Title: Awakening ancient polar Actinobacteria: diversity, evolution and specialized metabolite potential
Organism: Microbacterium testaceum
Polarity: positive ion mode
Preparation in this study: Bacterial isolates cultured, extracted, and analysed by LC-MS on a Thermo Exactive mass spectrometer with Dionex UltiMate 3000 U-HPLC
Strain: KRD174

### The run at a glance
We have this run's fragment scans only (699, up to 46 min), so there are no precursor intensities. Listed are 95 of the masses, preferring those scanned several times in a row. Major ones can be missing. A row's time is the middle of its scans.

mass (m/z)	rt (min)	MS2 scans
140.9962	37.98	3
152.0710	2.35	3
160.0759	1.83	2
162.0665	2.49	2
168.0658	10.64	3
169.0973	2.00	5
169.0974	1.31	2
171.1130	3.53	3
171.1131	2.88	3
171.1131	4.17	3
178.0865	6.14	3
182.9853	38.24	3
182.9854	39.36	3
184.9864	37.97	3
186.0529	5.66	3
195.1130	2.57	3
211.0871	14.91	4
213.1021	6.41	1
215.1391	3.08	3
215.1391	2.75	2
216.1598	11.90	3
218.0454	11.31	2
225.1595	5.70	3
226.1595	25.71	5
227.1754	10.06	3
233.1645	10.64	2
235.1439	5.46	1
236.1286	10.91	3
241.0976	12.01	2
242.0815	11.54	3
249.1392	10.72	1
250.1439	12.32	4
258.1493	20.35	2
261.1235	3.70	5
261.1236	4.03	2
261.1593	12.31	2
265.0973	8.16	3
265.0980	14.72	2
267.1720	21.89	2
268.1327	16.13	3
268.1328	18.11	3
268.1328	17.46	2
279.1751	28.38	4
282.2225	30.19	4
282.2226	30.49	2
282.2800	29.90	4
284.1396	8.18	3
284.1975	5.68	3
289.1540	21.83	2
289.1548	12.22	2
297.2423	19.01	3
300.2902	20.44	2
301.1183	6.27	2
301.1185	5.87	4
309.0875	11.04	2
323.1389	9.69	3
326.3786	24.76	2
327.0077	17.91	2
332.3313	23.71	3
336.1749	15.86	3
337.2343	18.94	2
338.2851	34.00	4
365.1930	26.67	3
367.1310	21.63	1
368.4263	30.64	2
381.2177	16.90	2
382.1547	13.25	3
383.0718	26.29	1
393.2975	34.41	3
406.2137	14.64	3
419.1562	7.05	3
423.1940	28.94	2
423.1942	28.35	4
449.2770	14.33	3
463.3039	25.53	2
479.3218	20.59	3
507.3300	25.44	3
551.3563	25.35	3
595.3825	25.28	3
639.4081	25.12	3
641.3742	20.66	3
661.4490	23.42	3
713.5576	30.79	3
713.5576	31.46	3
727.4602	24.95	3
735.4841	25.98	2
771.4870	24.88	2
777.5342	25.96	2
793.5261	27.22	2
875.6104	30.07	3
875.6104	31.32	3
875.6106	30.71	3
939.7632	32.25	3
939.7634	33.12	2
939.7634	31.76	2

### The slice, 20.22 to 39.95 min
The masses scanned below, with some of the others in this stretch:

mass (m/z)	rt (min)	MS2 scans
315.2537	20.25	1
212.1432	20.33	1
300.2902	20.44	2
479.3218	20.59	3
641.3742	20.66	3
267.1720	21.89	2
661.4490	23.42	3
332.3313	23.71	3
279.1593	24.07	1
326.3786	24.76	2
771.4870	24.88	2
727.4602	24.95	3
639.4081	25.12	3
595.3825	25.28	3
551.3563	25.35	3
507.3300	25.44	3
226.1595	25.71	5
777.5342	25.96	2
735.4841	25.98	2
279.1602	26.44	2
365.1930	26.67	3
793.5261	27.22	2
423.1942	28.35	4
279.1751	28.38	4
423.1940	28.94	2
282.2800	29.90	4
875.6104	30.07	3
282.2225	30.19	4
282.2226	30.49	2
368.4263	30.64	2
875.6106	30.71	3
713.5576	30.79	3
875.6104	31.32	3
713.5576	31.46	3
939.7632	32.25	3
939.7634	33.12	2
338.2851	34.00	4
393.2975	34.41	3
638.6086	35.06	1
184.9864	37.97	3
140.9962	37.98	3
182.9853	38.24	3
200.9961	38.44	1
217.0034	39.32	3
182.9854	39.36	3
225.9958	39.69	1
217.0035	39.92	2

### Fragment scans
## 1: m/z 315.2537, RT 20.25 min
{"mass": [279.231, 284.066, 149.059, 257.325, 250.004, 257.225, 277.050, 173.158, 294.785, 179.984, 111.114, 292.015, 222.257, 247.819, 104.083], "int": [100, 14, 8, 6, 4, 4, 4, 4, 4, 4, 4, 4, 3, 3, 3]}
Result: Ion formula probably C18H35O4+.

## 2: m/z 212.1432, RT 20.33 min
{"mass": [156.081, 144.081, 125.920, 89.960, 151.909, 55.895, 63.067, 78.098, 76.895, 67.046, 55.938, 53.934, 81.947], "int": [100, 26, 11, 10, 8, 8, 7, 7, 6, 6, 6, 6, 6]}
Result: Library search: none. No confident formula. Losses from the precursor: C4H8 to 156.081, C5H8 to 144.081. By mass alone: 156.081 C11H10N+, 144.081 C10H10N+.

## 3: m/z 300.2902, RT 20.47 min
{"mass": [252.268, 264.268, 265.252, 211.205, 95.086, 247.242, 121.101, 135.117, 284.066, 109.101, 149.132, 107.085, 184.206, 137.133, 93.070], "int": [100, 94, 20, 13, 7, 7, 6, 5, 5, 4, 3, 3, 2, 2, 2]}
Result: Likely formula C18H37NO2 ([M+H]+, ion C18H38NO2+). Estimated probability 0.99.
Assigned peaks:
  265.252: C18H33O+ (H2O + NH3 lost)
  264.268: C18H34N+ (2 H2O lost)
  252.268: C17H34N+ (CH4O2 lost)
  247.242: C18H31+ (2 H2O + NH3 lost)
  211.205: C14H27O+ (C4H11NO lost)
  135.117: C10H15+
  121.101: C9H13+
  109.101: C8H13+
  95.086: C7H11+

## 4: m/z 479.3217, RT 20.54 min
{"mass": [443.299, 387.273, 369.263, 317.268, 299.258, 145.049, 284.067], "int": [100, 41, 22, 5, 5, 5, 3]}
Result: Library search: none. Ranked ion formulas (unconfirmed): C28H47O4S+ 0.31. Losses from the precursor: 2 H2O to 443.299.

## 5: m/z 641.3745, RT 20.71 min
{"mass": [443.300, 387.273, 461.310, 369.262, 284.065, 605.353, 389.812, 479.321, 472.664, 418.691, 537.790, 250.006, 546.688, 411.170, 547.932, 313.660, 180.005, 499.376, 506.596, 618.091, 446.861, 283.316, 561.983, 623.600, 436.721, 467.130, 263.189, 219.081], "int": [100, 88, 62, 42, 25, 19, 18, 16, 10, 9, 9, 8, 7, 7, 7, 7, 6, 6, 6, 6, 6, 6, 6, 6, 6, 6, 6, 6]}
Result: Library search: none. No confident formula. Losses from the precursor: 2 H2O to 605.353, C6H10O5 to 479.321, C6H12O6 to 461.310.

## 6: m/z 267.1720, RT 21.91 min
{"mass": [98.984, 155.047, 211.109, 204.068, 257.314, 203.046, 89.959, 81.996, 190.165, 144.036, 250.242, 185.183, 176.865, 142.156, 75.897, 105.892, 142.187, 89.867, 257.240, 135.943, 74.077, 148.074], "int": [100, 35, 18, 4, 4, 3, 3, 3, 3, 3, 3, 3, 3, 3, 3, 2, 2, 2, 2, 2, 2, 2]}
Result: Ion formula probably C12H28O4P+. A better scan would help confirm this. Estimated probability 0.52.
Structure candidates for C12H27O4P [M+H]+, most likely first:
  Tributyl phosphate, CCCCOP(=O)(OCCCC)OCCCC, p=0.35
  Triisobutyl phosphate, CC(C)COP(=O)(OCC(C)C)OCC(C)C, p=0.03
  none of these, p=0.62
Assigned peaks:
  211.109: C8H20O4P+ (C4H8 lost)
  155.047: C4H12O4P+
  98.984: H4O4P+

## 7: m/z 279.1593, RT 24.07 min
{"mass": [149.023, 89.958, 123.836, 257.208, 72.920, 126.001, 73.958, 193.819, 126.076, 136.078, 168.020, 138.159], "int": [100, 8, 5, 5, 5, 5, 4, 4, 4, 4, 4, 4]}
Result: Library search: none. Ranked ion formulas (unconfirmed): C16H23O4+ 0.08.

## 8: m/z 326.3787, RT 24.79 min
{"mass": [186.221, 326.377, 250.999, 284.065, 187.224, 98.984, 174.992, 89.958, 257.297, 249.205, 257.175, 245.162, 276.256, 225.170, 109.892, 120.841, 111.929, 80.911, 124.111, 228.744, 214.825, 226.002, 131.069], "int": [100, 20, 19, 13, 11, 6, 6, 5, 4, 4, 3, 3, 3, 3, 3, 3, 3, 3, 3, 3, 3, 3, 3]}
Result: The ion is C22H48N+. Estimated probability 0.92. Class: Organonitrogen compounds.
Assigned peaks:
  326.377: precursor
  186.221: C12H28N+

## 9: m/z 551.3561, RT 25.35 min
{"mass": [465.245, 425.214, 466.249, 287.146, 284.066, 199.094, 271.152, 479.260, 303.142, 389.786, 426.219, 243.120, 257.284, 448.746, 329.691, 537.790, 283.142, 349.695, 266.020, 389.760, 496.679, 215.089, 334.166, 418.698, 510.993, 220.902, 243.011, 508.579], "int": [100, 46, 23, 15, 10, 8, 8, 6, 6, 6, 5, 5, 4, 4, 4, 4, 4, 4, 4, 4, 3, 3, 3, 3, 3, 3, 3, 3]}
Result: Likely formula C29H52O8 ([M+Na]+, ion C29H52NaO8+). Estimated probability 0.94.
Assigned peaks:
  465.245: C23H38NaO8+ (C6H14 lost)
  303.142: C12H24NaO7+
  271.152: C12H24NaO5+
  257.284: C17H37O+
  243.120: C10H20NaO5+
  199.094: C8H16NaO4+

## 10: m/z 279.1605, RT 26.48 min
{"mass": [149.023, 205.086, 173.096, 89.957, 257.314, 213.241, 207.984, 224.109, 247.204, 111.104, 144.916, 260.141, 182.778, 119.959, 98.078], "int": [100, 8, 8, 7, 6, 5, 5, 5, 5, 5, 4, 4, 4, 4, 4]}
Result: [M+H]+ of C16H22O4; a weak lead is Dibutyl phthalate, CCCCOC(=O)c1ccccc1C(=O)OCCCC or something close to it. Estimated probability 0.60.
Structure candidates for C16H22O4 [M+H]+, most likely first:
  Dibutyl phthalate, CCCCOC(=O)c1ccccc1C(=O)OCCCC, p=0.39
  Butyl isobutyl phthalate, CCCCOC(=O)c1ccccc1C(=O)OCC(C)C, p=0.09
  Diisobutyl phthalate, CC(C)COC(=O)c1ccccc1C(=O)OCC(C)C, p=0.05
  none of these, p=0.47
Assigned peaks:
  205.086: C12H13O3+ (C4H10O lost)
  173.096: C12H13O+
  149.023: C8H5O3+

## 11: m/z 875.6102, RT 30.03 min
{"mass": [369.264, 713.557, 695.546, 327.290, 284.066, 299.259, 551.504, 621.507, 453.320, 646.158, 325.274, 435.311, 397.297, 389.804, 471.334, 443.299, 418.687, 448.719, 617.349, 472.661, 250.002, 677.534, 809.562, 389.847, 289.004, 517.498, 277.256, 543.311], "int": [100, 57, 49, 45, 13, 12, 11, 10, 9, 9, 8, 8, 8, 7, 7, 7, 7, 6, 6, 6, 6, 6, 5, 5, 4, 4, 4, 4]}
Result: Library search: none. No confident formula. Losses from the precursor: C6H10O5 to 713.557, C6H12O6 to 695.546, C12H20O10 to 551.504.

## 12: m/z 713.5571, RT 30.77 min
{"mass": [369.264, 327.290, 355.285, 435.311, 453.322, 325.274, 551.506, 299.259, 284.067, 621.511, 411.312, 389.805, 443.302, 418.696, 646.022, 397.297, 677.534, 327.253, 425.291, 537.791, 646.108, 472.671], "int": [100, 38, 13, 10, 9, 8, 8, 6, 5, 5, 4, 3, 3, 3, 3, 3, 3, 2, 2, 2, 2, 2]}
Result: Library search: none. Ranked ion formulas (unconfirmed): C41H77O9+ 0.39.

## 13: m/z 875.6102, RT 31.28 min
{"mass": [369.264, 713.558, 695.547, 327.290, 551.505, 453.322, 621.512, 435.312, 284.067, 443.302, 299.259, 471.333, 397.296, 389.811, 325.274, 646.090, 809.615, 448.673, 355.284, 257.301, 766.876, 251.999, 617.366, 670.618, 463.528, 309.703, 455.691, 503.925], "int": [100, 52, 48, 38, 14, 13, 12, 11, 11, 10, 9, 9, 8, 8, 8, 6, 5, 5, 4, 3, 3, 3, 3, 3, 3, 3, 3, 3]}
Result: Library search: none. No confident formula. Losses from the precursor: C6H10O5 to 713.558, C6H12O6 to 695.547, C12H20O10 to 551.505.

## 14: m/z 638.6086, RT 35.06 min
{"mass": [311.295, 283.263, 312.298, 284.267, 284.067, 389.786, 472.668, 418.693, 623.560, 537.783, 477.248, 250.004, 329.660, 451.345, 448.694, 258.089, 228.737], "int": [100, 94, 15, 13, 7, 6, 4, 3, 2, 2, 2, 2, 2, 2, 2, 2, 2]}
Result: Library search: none. Ranked ion formulas (unconfirmed): C40H80NO4+ 0.33.

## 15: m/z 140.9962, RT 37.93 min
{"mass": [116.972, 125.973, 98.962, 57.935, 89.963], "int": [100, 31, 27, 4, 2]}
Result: Likely inorganic or metal-containing ion. Estimated probability 0.80.

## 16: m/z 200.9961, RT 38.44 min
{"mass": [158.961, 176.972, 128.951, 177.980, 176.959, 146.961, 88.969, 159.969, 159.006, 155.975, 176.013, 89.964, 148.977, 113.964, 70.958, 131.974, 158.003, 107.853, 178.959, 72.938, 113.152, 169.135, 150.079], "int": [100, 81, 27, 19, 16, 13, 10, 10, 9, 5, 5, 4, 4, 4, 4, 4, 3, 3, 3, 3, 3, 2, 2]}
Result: Likely inorganic or metal-containing ion. Estimated probability 0.80.

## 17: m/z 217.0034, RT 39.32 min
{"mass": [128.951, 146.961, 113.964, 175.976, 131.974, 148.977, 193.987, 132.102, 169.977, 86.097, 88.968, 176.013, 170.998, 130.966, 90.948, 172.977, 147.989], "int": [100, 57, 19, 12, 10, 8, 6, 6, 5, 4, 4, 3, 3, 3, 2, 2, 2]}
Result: Likely inorganic or metal-containing ion. Estimated probability 0.80.

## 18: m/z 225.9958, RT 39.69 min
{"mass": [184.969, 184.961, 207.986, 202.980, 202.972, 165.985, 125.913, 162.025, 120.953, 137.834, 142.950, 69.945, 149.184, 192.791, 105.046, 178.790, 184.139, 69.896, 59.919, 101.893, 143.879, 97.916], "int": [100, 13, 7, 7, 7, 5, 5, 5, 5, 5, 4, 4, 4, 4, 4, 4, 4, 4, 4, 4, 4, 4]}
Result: Likely iron adduct ion: FeC11H8NO+. Estimated probability 0.54.

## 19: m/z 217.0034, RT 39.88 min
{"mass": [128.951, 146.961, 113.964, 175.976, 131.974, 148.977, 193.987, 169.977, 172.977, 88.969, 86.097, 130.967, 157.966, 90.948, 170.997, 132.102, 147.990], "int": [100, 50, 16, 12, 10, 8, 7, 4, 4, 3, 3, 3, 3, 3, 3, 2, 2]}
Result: Likely inorganic or metal-containing ion. Estimated probability 0.80.

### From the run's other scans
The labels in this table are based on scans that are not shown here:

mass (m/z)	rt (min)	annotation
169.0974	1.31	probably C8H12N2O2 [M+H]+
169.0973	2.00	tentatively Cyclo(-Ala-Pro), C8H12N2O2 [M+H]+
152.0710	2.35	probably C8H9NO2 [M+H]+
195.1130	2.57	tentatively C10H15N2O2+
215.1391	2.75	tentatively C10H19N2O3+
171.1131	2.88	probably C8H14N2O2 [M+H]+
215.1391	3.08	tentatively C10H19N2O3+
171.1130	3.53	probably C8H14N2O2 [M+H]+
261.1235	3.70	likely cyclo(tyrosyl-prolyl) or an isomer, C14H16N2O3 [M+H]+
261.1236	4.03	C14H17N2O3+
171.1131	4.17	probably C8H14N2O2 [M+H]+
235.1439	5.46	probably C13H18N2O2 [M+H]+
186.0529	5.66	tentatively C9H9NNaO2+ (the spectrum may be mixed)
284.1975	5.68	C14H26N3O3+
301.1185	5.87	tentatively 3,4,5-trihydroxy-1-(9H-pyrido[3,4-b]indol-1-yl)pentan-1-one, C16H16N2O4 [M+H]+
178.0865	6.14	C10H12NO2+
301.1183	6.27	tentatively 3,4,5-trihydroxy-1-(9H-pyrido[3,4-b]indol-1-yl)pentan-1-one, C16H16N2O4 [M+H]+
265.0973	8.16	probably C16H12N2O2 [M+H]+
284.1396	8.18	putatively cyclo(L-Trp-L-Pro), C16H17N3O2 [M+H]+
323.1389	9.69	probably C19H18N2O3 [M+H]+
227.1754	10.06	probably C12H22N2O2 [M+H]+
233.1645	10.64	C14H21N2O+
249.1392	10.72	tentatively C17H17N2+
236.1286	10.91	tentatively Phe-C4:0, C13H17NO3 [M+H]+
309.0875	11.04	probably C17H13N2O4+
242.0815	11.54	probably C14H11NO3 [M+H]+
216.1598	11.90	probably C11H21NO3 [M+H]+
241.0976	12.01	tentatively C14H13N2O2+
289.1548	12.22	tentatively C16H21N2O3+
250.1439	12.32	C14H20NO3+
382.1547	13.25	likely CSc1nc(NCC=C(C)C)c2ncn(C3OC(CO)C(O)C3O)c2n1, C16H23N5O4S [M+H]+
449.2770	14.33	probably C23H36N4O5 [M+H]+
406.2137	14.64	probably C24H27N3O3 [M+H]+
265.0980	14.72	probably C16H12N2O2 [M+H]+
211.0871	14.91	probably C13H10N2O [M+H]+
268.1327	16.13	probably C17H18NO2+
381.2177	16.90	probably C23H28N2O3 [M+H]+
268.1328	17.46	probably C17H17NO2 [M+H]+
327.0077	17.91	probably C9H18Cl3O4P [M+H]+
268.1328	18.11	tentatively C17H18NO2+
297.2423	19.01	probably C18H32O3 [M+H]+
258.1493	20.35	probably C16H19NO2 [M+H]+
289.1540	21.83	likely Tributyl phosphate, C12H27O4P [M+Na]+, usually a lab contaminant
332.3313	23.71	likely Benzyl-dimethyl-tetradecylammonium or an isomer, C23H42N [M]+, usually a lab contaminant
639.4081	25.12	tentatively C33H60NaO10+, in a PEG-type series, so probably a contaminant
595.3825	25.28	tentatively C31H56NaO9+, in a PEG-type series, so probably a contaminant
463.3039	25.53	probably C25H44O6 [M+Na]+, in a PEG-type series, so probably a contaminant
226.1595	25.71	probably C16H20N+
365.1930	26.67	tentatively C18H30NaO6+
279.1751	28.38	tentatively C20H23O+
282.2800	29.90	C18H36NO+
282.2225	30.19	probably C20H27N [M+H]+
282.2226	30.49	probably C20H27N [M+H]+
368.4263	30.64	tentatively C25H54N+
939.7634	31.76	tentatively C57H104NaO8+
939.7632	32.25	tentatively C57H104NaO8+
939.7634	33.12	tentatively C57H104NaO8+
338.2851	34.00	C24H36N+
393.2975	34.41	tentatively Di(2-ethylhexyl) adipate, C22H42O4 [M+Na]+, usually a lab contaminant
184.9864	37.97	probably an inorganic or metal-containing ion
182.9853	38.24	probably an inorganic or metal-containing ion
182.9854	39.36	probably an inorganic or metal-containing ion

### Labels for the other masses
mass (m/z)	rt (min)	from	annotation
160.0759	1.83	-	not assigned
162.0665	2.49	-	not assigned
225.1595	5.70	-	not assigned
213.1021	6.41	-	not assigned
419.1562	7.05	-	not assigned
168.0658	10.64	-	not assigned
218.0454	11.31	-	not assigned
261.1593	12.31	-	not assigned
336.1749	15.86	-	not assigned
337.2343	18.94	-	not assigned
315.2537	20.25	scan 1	tentatively C18H35O4+
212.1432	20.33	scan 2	not assigned
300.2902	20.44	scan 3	probably C18H37NO2 [M+H]+
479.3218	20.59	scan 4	not assigned
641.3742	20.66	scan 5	not assigned
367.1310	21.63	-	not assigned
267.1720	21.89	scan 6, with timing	probably [M+H]+ of the molecule that gives 289.1540 (likely Tributyl phosphate), usually a lab contaminant
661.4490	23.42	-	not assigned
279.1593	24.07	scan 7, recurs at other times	not assigned (perhaps background, or a peak's tail)
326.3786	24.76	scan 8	C22H48N+
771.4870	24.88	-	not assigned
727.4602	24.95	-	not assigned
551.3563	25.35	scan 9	probably C29H52O8 [M+Na]+, in a PEG-type series, so probably a contaminant
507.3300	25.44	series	likely an ethoxylated polymer, one of a series with steps of C2H4O
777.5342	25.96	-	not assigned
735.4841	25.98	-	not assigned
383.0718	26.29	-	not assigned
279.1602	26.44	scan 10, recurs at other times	tentatively Dibutyl phthalate or an isomer, C16H22O4 [M+H]+, usually a lab contaminant (perhaps background, or a peak's tail)
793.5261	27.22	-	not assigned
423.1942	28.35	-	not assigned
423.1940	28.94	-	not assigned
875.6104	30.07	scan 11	not assigned
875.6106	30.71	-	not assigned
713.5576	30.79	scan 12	not assigned
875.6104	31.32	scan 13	not assigned
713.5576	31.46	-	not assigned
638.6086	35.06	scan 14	not assigned
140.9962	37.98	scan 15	probably an inorganic or metal-containing ion
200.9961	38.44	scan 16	probably an inorganic or metal-containing ion
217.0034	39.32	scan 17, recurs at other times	probably an inorganic or metal-containing ion (perhaps background, or a peak's tail)
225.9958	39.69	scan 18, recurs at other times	probably an iron adduct ion (perhaps background, or a peak's tail)
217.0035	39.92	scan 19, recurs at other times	probably an inorganic or metal-containing ion (perhaps background, or a peak's tail)

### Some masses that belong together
- At 21.83 min, 2 masses probably come from one molecule, likely Tributyl phosphate (C12H27O4P), usually a lab contaminant: 289.1540 [M+Na]+ and 267.1720 [M+H]+.